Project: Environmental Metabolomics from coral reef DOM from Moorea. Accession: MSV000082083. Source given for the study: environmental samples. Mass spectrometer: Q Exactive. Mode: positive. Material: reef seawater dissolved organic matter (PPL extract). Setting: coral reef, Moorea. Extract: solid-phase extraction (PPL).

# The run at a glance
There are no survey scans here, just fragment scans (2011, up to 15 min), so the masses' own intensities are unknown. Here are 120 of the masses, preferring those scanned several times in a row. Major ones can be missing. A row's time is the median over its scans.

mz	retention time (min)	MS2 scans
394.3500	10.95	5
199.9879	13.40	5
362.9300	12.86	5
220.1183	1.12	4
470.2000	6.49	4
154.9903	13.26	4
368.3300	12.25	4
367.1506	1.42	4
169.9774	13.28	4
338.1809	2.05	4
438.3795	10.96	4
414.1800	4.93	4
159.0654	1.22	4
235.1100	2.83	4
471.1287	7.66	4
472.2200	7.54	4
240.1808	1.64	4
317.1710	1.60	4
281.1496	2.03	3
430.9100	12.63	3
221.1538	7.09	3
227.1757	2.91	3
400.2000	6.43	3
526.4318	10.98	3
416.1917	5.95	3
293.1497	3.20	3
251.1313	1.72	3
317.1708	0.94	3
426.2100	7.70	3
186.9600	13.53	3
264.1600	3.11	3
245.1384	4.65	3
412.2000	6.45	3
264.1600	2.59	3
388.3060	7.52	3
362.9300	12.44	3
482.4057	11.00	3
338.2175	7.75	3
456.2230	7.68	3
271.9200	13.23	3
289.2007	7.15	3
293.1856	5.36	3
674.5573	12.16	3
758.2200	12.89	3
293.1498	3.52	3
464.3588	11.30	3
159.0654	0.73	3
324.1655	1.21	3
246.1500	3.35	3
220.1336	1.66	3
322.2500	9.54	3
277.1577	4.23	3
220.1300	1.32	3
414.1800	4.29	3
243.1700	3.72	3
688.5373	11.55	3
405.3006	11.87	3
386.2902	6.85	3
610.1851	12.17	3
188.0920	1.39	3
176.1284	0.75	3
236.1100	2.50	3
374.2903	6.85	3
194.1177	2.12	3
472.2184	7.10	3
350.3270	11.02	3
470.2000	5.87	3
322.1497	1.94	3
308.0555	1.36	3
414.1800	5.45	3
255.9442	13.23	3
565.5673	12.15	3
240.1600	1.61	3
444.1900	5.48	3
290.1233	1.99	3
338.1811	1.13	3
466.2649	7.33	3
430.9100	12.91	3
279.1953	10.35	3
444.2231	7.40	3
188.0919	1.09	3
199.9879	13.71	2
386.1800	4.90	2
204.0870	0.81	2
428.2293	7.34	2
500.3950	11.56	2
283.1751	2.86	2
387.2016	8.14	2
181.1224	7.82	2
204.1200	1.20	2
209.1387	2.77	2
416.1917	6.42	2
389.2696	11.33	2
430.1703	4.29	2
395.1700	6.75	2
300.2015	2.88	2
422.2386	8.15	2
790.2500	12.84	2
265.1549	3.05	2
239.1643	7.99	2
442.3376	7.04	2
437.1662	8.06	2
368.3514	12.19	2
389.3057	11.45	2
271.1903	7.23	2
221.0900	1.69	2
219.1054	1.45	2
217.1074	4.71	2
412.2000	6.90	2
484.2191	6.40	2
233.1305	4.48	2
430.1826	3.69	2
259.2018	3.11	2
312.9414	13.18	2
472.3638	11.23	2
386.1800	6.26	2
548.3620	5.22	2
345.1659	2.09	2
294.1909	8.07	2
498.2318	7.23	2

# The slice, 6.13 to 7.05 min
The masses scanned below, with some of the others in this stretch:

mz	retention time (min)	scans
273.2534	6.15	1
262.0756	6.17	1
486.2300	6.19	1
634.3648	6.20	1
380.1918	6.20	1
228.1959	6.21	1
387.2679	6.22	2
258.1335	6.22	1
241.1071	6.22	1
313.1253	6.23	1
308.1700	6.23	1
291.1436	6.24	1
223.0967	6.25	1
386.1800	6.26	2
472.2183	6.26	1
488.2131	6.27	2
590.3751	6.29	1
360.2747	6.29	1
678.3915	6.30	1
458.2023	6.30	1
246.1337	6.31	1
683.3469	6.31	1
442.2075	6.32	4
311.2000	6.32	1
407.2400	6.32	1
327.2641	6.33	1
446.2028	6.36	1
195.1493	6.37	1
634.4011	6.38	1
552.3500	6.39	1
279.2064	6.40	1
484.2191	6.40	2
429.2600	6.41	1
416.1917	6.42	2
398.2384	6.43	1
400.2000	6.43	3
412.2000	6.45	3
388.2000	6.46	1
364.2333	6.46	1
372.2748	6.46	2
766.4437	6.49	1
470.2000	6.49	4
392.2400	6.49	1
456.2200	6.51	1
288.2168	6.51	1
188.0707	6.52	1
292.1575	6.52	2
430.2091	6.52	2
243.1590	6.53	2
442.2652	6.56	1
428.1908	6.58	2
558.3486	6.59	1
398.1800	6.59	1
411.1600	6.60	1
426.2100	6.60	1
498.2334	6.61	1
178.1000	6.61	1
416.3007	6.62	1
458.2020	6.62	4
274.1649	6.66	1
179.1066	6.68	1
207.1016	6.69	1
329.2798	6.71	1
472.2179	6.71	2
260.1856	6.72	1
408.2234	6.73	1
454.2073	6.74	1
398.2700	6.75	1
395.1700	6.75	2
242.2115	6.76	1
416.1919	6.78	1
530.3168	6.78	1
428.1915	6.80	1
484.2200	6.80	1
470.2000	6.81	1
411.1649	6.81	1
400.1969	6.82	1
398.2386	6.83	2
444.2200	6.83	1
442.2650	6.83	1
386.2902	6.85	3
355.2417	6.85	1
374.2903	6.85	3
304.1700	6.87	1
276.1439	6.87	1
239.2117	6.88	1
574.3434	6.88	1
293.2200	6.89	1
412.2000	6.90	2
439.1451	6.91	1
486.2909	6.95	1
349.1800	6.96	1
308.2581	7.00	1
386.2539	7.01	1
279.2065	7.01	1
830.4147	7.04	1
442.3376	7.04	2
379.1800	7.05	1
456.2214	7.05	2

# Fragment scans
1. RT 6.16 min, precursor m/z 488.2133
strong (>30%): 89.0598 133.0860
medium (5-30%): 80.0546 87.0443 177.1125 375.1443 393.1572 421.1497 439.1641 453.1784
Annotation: C22H34NO11+; most likely C22H30O11 as [M+NH4]+. No structure assigned.
Peak formulas, by exact mass:
  87.0443 C4H7O2+
  89.0598 C4H9O2+
  133.0860 C6H13O3+
  177.1125 C8H17O4+
  375.1443 C20H23O7+
  421.1497 C21H25O9+

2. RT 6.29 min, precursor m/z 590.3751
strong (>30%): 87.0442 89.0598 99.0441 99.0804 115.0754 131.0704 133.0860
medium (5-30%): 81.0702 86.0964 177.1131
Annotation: C26H56NO13+; most likely C26H52O13 as [M+NH4]+. No structure assigned.
Peak formulas, by exact mass:
  81.0702 C6H9+
  87.0442 C4H7O2+
  89.0598 C4H9O2+
  99.0441 C5H7O2+
  99.0804 C6H11O+
  115.0754 C6H11O2+
  131.0704 C6H11O3+
  133.0860 C6H13O3+
  177.1131 C8H17O4+

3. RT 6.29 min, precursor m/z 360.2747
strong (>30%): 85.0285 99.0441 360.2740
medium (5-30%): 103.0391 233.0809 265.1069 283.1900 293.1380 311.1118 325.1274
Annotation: Composition C19H38NO5+; not identified further. Class: Fatty Acyls.
Peak formulas, by exact mass:
  85.0285 C4H5O2+
  99.0441 C5H7O2+
  103.0391 C4H7O3+
  283.1900 C16H27O4+
  360.2740 precursor

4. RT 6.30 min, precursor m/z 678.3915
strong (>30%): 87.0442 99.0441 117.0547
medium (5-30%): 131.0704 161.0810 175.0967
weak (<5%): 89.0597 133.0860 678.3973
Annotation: [M+NH4]+ of C29H56O16; a weak lead is COC(=O)CCOCCOCCOCCOCCOCCOCCOCCOCCOCCOCCOCCOCC(=O)OC or something close to it. Class: Carboxylic acids and derivatives.
Candidates for C29H56O16 [M+NH4]+, with the chance of each:
  COC(=O)CCOCCOCCOCCOCCOCCOCCOCCOCCOCCOCCOCCOCC(=O)OC (37%)
  COC(=O)CCOCCOCCOCCOCCOCCOCCOCCOCCOCCOCCOCCOCCC(=O)O (25%)
  CC(=O)OCCOCCOCCOCCOCCOCCOCCOCCOCCOCCOCCOCCOCCC(=O)O (7%)
  COC(=O)COCCOCCOCCOCCOCCOCCOCCOCCOCCOCCOCCOCCOC(C)=O (4%)
  not listed (27%)
Peak formulas, by exact mass:
  87.0442 C4H7O2+
  89.0597 C4H9O2+
  99.0441 C5H7O2+
  117.0547 C5H9O3+
  131.0704 C6H11O3+
  161.0810 C7H13O4+
  175.0967 C8H15O4+
  678.3973 precursor

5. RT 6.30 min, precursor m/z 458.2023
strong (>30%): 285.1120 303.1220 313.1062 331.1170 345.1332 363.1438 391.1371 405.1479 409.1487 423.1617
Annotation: C21H32NO10+; most likely C21H28O10 as [M+NH4]+. No structure assigned.
Peak formulas, by exact mass:
  331.1170 C18H19O6+
  345.1332 C19H21O6+
  363.1438 C19H23O7+
  409.1487 C20H25O9+

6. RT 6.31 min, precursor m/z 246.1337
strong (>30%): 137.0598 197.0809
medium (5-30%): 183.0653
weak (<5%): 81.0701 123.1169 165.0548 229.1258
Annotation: C11H20NO5+; most likely C11H16O5 as [M+NH4]+. No structure assigned.
Peak formulas, by exact mass:
  81.0701 C6H9+
  123.1169 C9H15+
  137.0598 C8H9O2+
  165.0548 C9H9O3+
  183.0653 C9H11O4+
  197.0809 C10H13O4+

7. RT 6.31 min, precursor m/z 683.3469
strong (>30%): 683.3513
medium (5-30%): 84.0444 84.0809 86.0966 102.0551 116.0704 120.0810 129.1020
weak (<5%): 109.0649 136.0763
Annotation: Appears at about the same time as scan 4, and the two masses fit one molecule, C29H56O16, as [M+NH4]+ there and [M+Na]+ here. Without that clue: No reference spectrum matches. No confident formula. Small ions: 136.0763 C8H10NO+, 129.1020 C6H13N2O+, 120.0810 C8H10N+, 116.0704 C5H10NO2+, 109.0649 C7H9O+, 102.0551 C4H8NO2+, 86.0966 C5H12N+, 84.0809 C5H10N+, 84.0444 C4H6NO+. Commonly read as 136.0763 (tyrosine immonium), 120.0810 (phenylalanine immonium), 86.0966 (leucine or isoleucine immonium), though other structures fit.

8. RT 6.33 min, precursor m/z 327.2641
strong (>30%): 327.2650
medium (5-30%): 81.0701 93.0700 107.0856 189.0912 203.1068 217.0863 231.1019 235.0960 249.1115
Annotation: Best ion formula, uncertain: C18H35N2O3+. A better scan would help confirm this.
Peak formulas, by exact mass:
  81.0701 C6H9+
  93.0700 C7H9+
  107.0856 C8H11+
  327.2650 precursor

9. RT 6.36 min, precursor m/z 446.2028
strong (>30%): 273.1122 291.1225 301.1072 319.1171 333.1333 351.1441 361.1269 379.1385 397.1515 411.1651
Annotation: C20H32NO10+; most likely C20H28O10 as [M+NH4]+. No structure assigned.
Peak formulas, by exact mass:
  301.1072 C17H17O5+
  319.1171 C17H19O6+
  333.1333 C18H21O6+
  351.1441 C18H23O7+
  379.1385 C19H23O8+
  411.1651 C20H27O9+ (H2O + NH3 lost)

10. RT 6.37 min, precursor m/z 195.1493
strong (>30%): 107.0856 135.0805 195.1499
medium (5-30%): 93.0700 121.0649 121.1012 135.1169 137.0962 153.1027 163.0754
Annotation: Composition C11H19N2O+; not identified further.
Peak formulas, by exact mass:
  93.0700 C7H9+
  107.0856 C8H11+ (C3H8N2O lost)
  121.0649 C8H9O+ (C3H10N2 lost)
  121.1012 C9H13+ (C2H6N2O lost)
  135.0805 C9H11O+ (C2H8N2 lost)
  135.1169 C10H15+ (CH4N2O lost)
  137.0962 C9H13O+ (C2H6N2 lost)
  153.1027 C8H13N2O+ (C3H6 lost)
  195.1499 precursor

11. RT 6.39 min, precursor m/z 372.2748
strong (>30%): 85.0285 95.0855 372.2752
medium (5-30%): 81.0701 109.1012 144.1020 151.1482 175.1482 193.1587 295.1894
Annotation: CAR 13:1;O, C20H37NO5, [M+H]+; acylcarnitine by its class-specific fragments.
Peak formulas, by exact mass:
  81.0701 C6H9+
  85.0285 C4H5O2+
  95.0855 C7H11+
  109.1012 C8H13+
  144.1020 C7H14NO2+
  151.1482 C11H19+
  175.1482 C13H19+
  193.1587 C13H21O+
  372.2752 precursor

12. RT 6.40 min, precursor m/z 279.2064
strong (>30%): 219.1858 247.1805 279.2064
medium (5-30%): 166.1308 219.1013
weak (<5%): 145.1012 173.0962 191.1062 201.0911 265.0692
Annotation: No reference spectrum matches. Tentative formulas, best first: C16H27N2O2+ 0.21. Losses from the precursor: CH4O to 247.1805, C2H4O2 to 219.1858.

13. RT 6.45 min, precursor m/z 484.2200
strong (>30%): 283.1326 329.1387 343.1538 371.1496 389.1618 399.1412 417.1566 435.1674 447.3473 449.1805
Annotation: Composition C23H34NO10+; not identified further.
Peak formulas, by exact mass:
  343.1538 C20H23O5+
  371.1496 C21H23O6+
  449.1805 C23H29O9+ (H2O + NH3 lost)

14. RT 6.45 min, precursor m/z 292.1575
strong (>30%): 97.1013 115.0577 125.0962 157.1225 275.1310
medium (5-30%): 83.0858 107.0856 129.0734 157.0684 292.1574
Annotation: Best ion formula, uncertain: C13H26NO4S+. A better scan would help confirm this.
Peak formulas, by exact mass:
  83.0858 C6H11+
  97.1013 C7H13+
  107.0856 C8H11+
  115.0577 C6H11S+
  125.0962 C8H13O+
  129.0734 C7H13S+
  157.0684 C8H13OS+
  157.1225 C9H17O2+
  275.1310 C13H23O4S+ (NH3 lost)
  292.1574 precursor

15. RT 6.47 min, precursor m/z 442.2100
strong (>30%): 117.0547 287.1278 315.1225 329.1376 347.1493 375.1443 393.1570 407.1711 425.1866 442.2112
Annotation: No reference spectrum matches. No confident formula. Small ions: 117.0547 C5H9O3+.

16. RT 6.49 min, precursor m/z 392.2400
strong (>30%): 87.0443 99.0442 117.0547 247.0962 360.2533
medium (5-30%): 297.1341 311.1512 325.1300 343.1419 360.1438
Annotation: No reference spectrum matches. No confident formula. Small ions: 117.0547 C5H9O3+, 99.0442 C5H7O2+, 87.0443 C4H7O2+.

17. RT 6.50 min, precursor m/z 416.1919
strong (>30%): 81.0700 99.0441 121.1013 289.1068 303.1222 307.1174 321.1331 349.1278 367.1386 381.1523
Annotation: C19H30NO9+; most likely C19H26O9 as [M+NH4]+. No structure assigned.
Peak formulas, by exact mass:
  81.0700 C6H9+
  99.0441 C5H7O2+
  121.1013 C9H13+
  289.1068 C16H17O5+
  303.1222 C17H19O5+
  307.1174 C16H19O6+
  321.1331 C17H21O6+
  349.1278 C18H21O7+
  367.1386 C18H23O8+

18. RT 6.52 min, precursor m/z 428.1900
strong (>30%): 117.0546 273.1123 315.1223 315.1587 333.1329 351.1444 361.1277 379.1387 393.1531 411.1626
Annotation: C20H30NO9+; most likely C20H26O9 as [M+NH4]+. No structure assigned.
Peak formulas, by exact mass:
  117.0546 C5H9O3+
  315.1223 C18H19O5+
  315.1587 C19H23O4+
  333.1329 C18H21O6+
  351.1444 C18H23O7+ (C2H7NO2 lost)
  361.1277 C19H21O7+
  379.1387 C19H23O8+

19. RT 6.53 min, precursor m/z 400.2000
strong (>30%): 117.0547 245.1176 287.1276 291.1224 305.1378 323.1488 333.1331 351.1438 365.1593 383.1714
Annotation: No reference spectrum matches. No confident formula. Small ions: 117.0547 C5H9O3+.

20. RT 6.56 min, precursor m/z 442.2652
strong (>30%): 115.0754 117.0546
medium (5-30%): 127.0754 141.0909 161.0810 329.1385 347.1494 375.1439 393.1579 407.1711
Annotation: C19H40NO10+; most likely C19H36O10 as [M+NH4]+. No structure assigned. Class: Carboxylic acids and derivatives.
Peak formulas, by exact mass:
  115.0754 C6H11O2+
  117.0546 C5H9O3+
  127.0754 C7H11O2+
  141.0909 C8H13O2+
  161.0810 C7H13O4+

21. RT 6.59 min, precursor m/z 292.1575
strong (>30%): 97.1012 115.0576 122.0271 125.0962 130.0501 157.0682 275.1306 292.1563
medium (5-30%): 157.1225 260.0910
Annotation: C13H26NO4S+; most likely C13H25NO4S as [M+H]+. No structure assigned. A better scan would help confirm this.
Candidates for C13H25NO4S [M+H]+, with the chance of each:
  CCCCCCCC(CC(=O)O)SCC(N)C(=O)O (in silico) (13%)
  not listed (87%)
Peak formulas, by exact mass:
  97.1012 C7H13+
  115.0576 C6H11S+
  122.0271 C3H8NO2S+
  125.0962 C8H13O+
  130.0501 C5H8NO3+
  157.0682 C8H13OS+
  157.1225 C9H17O2+
  275.1306 C13H23O4S+ (NH3 lost)
  292.1563 precursor

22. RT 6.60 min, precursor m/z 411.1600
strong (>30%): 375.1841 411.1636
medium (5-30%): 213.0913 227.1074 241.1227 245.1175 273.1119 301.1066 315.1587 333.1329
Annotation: Reads as calcium adduct ion (CaC15H33NO7S+).

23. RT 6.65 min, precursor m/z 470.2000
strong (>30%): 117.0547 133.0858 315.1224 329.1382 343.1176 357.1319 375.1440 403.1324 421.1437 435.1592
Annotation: Best ion formula, uncertain: C20H33NNaO10+. This ion alone may not settle the call.
Peak formulas, by exact mass:
  117.0547 C5H9O3+
  133.0858 C6H13O3+
  315.1224 C18H19O5+
  329.1382 C19H21O5+
  343.1176 C19H19O6+
  375.1440 C20H23O7+

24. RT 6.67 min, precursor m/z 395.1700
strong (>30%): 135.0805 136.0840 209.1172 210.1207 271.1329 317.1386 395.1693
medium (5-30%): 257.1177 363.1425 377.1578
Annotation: C20H27O8+; most likely C20H26O8 as [M+H]+. No structure assigned.
Peak formulas, by exact mass:
  135.0805 C9H11O+
  209.1172 C12H17O3+
  257.1177 C16H17O3+
  271.1329 C17H19O3+
  317.1386 C18H21O5+ (C2H6O3 lost)
  395.1693 precursor

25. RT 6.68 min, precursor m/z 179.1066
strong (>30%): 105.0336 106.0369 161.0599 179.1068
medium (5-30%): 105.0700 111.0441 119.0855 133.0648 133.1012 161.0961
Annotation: C11H15O2+; most likely C11H14O2 as [M+H]+. No structure assigned.
Peak formulas, by exact mass:
  105.0336 C7H5O+ (C4H10O lost)
  105.0700 C8H9+ (C3H6O2 lost)
  111.0441 C6H7O2+ (C5H8 lost)
  119.0855 C9H11+ (C2H4O2 lost)
  133.0648 C9H9O+ (C2H6O lost)
  133.1012 C10H13+ (CH2O2 lost)
  161.0961 C11H13O+ (H2O lost)
  179.1068 precursor

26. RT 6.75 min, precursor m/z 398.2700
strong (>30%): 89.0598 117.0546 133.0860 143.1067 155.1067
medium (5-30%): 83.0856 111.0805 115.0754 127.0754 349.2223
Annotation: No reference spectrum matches. No confident formula. Small ions: 155.1067 C9H15O2+, 143.1067 C8H15O2+, 133.0860 C6H13O3+, 127.0754 C7H11O2+, 117.0546 C5H9O3+, 115.0754 C6H11O2+, 111.0805 C7H11O+, 89.0598 C4H9O2+, 83.0856 C6H11+. Commonly read as 133.0860 (polyethylene glycol unit), 89.0598 (polyethylene glycol unit), though other structures fit.

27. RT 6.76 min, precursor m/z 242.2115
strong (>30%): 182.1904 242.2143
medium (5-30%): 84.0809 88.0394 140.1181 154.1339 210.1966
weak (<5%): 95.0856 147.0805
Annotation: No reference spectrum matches. Tentative formulas, best first: C14H28NO2+ 0.54. Assuming C14H28NO2+: fragment formulas: 182.1904 C12H24N+, 88.0394 C3H6NO2+, 84.0809 C5H10N+. Losses from the precursor: C2H4O2 to 182.1904.

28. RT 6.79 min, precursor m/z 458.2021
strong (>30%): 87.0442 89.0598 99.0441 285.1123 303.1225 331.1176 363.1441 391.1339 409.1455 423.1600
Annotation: C21H32NO10+; most likely C21H28O10 as [M+NH4]+. No structure assigned.
Peak formulas, by exact mass:
  87.0442 C4H7O2+
  89.0598 C4H9O2+
  99.0441 C5H7O2+
  331.1176 C18H19O6+
  363.1441 C19H23O7+

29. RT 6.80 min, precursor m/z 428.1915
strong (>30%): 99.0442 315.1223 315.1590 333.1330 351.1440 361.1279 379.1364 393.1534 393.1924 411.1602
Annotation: C20H30NO9+; most likely C20H26O9 as [M+NH4]+. No structure assigned.
Peak formulas, by exact mass:
  99.0442 C5H7O2+
  315.1223 C18H19O5+
  315.1590 C19H23O4+
  333.1330 C18H21O6+
  351.1440 C18H23O7+ (C2H7NO2 lost)
  361.1279 C19H21O7+

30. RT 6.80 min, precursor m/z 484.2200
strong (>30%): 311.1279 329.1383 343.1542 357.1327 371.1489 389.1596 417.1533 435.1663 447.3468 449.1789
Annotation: C23H34NO10+; most likely C23H30O10 as [M+NH4]+. No structure assigned.
Peak formulas, by exact mass:
  343.1542 C20H23O5+
  357.1327 C20H21O6+
  371.1489 C21H23O6+
  389.1596 C21H25O7+
  435.1663 C22H27O9+

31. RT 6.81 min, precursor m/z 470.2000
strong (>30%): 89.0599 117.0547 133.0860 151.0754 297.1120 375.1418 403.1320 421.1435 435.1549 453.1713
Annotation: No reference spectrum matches. No confident formula. Small ions: 151.0754 C9H11O2+, 133.0860 C6H13O3+, 117.0547 C5H9O3+, 89.0599 C4H9O2+. Commonly read as 133.0860 (polyethylene glycol unit), 89.0599 (polyethylene glycol unit), though other structures fit.

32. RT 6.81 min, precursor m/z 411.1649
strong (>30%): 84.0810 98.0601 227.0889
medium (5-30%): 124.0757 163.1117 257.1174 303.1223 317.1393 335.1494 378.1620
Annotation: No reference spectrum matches. No confident formula. Small ions: 163.1117 C11H15O+, 124.0757 C7H10NO+, 98.0601 C5H8NO+, 84.0810 C5H10N+. Commonly read as 84.0810 (lysine or pipecolate immonium), though other structures fit.

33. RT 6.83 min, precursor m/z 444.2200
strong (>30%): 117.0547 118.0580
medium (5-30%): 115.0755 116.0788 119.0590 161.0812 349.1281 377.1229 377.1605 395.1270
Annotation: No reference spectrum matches. No confident formula. Small ions: 161.0812 C7H13O4+, 117.0547 C5H9O3+, 115.0755 C6H11O2+.

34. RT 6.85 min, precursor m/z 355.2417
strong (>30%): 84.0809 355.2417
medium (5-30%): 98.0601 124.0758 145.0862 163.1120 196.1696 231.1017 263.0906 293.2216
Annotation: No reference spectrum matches. Tentative formulas, best first: C19H35N2O2S+ 0.33. Small ions: 163.1120 C11H15O+, 145.0862 C7H13O3+, 124.0758 C7H10NO+, 98.0601 C5H8NO+, 84.0809 C5H10N+. Commonly read as 84.0809 (lysine or pipecolate immonium), though other structures fit.

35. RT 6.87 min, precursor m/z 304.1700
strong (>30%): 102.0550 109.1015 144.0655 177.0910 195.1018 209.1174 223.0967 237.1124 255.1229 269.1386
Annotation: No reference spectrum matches. No confident formula. Small ions: 144.0655 C6H10NO3+, 109.1015 C8H13+, 102.0550 C4H8NO2+.

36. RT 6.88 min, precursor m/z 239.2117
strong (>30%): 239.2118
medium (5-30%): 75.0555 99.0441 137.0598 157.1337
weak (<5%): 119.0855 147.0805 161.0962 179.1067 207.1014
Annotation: Best ion formula, uncertain: C14H27N2O+. A better scan would help confirm this.

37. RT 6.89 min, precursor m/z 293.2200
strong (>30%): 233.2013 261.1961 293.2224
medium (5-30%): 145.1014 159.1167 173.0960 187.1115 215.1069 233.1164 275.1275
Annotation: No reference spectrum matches. No confident formula.

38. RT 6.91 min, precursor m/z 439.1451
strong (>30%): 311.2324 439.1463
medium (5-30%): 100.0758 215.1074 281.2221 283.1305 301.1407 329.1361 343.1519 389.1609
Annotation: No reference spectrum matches. No confident formula. Small ions: 100.0758 C5H10NO+.

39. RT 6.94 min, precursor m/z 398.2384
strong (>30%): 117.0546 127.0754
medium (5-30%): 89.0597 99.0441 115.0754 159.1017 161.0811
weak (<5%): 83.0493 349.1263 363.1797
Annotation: C17H36NO9+; most likely C17H32O9 as [M+NH4]+. No structure assigned. A better scan would help confirm this.
Peak formulas, by exact mass:
  83.0493 C5H7O+
  89.0597 C4H9O2+
  99.0441 C5H7O2+
  115.0754 C6H11O2+
  117.0546 C5H9O3+
  127.0754 C7H11O2+
  159.1017 C8H15O3+
  161.0811 C7H13O4+

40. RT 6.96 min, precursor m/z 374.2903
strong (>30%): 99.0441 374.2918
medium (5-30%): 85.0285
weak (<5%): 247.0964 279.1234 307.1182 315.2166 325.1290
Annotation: Composition C20H40NO5+; not identified further. A better scan would help confirm this.
Peak formulas, by exact mass:
  85.0285 C4H5O2+
  99.0441 C5H7O2+
  374.2918 precursor

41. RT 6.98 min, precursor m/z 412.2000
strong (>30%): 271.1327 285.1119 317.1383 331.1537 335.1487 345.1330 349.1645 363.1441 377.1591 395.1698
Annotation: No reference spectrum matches. No confident formula.

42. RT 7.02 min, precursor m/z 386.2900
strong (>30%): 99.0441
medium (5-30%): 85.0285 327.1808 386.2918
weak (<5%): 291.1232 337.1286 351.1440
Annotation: Composition C21H40NO5+; not identified further. A better scan would help confirm this.
Peak formulas, by exact mass:
  85.0285 C4H5O2+
  99.0441 C5H7O2+
  386.2918 precursor

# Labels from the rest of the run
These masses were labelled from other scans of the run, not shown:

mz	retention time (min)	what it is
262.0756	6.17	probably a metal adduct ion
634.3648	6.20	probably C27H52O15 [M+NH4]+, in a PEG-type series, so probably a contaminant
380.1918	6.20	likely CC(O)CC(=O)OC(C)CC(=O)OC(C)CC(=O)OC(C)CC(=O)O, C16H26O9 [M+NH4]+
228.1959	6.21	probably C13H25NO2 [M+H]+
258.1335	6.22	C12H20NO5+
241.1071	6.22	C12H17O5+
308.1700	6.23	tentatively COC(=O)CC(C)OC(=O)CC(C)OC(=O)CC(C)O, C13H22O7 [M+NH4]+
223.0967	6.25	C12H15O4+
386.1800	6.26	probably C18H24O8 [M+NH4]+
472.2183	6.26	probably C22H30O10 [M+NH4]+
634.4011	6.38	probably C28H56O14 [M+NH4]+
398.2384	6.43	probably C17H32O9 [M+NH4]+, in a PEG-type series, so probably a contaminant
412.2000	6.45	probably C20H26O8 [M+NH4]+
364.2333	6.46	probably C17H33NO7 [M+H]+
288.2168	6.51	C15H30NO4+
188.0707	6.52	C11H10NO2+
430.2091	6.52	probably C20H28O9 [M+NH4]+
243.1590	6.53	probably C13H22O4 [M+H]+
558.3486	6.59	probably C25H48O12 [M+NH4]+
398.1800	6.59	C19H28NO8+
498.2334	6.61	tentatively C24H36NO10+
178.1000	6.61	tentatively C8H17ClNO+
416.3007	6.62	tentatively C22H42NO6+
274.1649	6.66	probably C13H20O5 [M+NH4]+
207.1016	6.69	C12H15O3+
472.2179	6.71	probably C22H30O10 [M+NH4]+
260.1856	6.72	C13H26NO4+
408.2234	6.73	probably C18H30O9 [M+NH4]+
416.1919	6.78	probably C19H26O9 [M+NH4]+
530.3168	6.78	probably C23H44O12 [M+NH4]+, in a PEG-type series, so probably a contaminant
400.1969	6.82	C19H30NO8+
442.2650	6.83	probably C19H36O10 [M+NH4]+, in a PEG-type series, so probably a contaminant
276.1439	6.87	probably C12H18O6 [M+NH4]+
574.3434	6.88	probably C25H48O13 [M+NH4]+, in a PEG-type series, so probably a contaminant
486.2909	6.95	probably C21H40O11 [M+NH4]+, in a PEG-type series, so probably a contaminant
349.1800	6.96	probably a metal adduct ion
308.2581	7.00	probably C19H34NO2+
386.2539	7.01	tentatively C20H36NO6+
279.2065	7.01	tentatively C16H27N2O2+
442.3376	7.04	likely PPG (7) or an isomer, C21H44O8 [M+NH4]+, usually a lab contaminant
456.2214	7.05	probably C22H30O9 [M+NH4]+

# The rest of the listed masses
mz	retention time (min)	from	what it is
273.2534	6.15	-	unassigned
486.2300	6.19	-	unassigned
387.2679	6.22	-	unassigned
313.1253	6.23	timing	probably [M+Na]+ of the molecule that gives 308.1700 (tentatively COC(=O)CC(C)OC(=O)CC(C)OC(=O)CC(C)O)
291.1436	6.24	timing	probably [M+H]+ of the molecule that gives 308.1700 (tentatively COC(=O)CC(C)OC(=O)CC(C)OC(=O)CC(C)O)
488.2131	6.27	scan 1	probably C22H30O11 [M+NH4]+
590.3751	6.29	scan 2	probably C26H52O13 [M+NH4]+
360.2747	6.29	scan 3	C19H38NO5+
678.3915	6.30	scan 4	tentatively COC(=O)CCOCCOCCOCCOCCOCCOCCOCCOCCOCCOCCOCCOCC(=O)OC or an isomer, C29H56O16 [M+NH4]+, usually a lab contaminant
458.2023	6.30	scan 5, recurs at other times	probably C21H28O10 [M+NH4]+ (perhaps background, or a peak's tail)
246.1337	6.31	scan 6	probably C11H16O5 [M+NH4]+
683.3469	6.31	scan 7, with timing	probably [M+Na]+ of the molecule that gives 678.3915 (C29H56O16), usually a lab contaminant
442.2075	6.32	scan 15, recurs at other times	unassigned (perhaps background, or a peak's tail)
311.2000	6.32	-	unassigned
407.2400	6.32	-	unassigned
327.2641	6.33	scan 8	tentatively C18H35N2O3+
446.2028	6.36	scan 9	probably C20H28O10 [M+NH4]+
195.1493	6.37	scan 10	C11H19N2O+
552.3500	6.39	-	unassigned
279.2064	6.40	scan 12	unassigned
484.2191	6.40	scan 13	C23H34NO10+
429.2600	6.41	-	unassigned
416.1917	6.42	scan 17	probably C19H26O9 [M+NH4]+
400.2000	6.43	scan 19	unassigned
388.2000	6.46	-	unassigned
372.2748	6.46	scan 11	CAR 13:1;O, C20H37NO5 [M+H]+
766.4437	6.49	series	probably an ethoxylated polymer, one of a series 44.026 Da apart in neutral mass
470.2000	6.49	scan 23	tentatively C20H33NNaO10+
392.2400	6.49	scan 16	unassigned
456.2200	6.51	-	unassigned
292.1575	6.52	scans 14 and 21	probably C13H25NO4S [M+H]+
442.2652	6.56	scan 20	probably C19H36O10 [M+NH4]+, in a PEG-type series, so probably a contaminant
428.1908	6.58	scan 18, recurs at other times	probably C20H26O9 [M+NH4]+ (perhaps background, or a peak's tail)
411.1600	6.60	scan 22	probably a calcium adduct ion
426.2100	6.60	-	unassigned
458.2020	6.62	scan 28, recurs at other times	probably C21H28O10 [M+NH4]+ (perhaps background, or a peak's tail)
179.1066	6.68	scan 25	probably C11H14O2 [M+H]+
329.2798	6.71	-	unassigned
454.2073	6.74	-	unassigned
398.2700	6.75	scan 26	unassigned
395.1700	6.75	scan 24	probably C20H26O8 [M+H]+
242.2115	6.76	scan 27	unassigned
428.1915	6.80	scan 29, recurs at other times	probably C20H26O9 [M+NH4]+ (perhaps background, or a peak's tail)
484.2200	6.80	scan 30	probably C23H30O10 [M+NH4]+
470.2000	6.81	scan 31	unassigned
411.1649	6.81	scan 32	unassigned
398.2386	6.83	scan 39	probably C17H32O9 [M+NH4]+, in a PEG-type series, so probably a contaminant
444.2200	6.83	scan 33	unassigned
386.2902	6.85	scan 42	probably C21H40NO5+
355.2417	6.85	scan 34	unassigned
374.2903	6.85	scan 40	probably C20H40NO5+
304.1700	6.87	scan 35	unassigned
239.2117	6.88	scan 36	tentatively C14H27N2O+
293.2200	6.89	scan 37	unassigned
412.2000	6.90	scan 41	unassigned
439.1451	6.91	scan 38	unassigned
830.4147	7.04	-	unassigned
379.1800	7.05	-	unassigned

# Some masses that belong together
- At 6.23 min, 3 masses probably come from one molecule, tentatively COC(=O)CC(C)OC(=O)CC(C)OC(=O)CC(C)O (C13H22O7): 308.1700 [M+NH4]+, 291.1436 [M+H]+ and 313.1253 [M+Na]+.
- At 6.30 min, 2 masses probably come from one molecule, tentatively COC(=O)CCOCCOCCOCCOCCOCCOCCOCCOCCOCCOCCOCCOCC(=O)OC or an isomer (C29H56O16), usually a lab contaminant: 678.3915 [M+NH4]+ and 683.3469 [M+Na]+.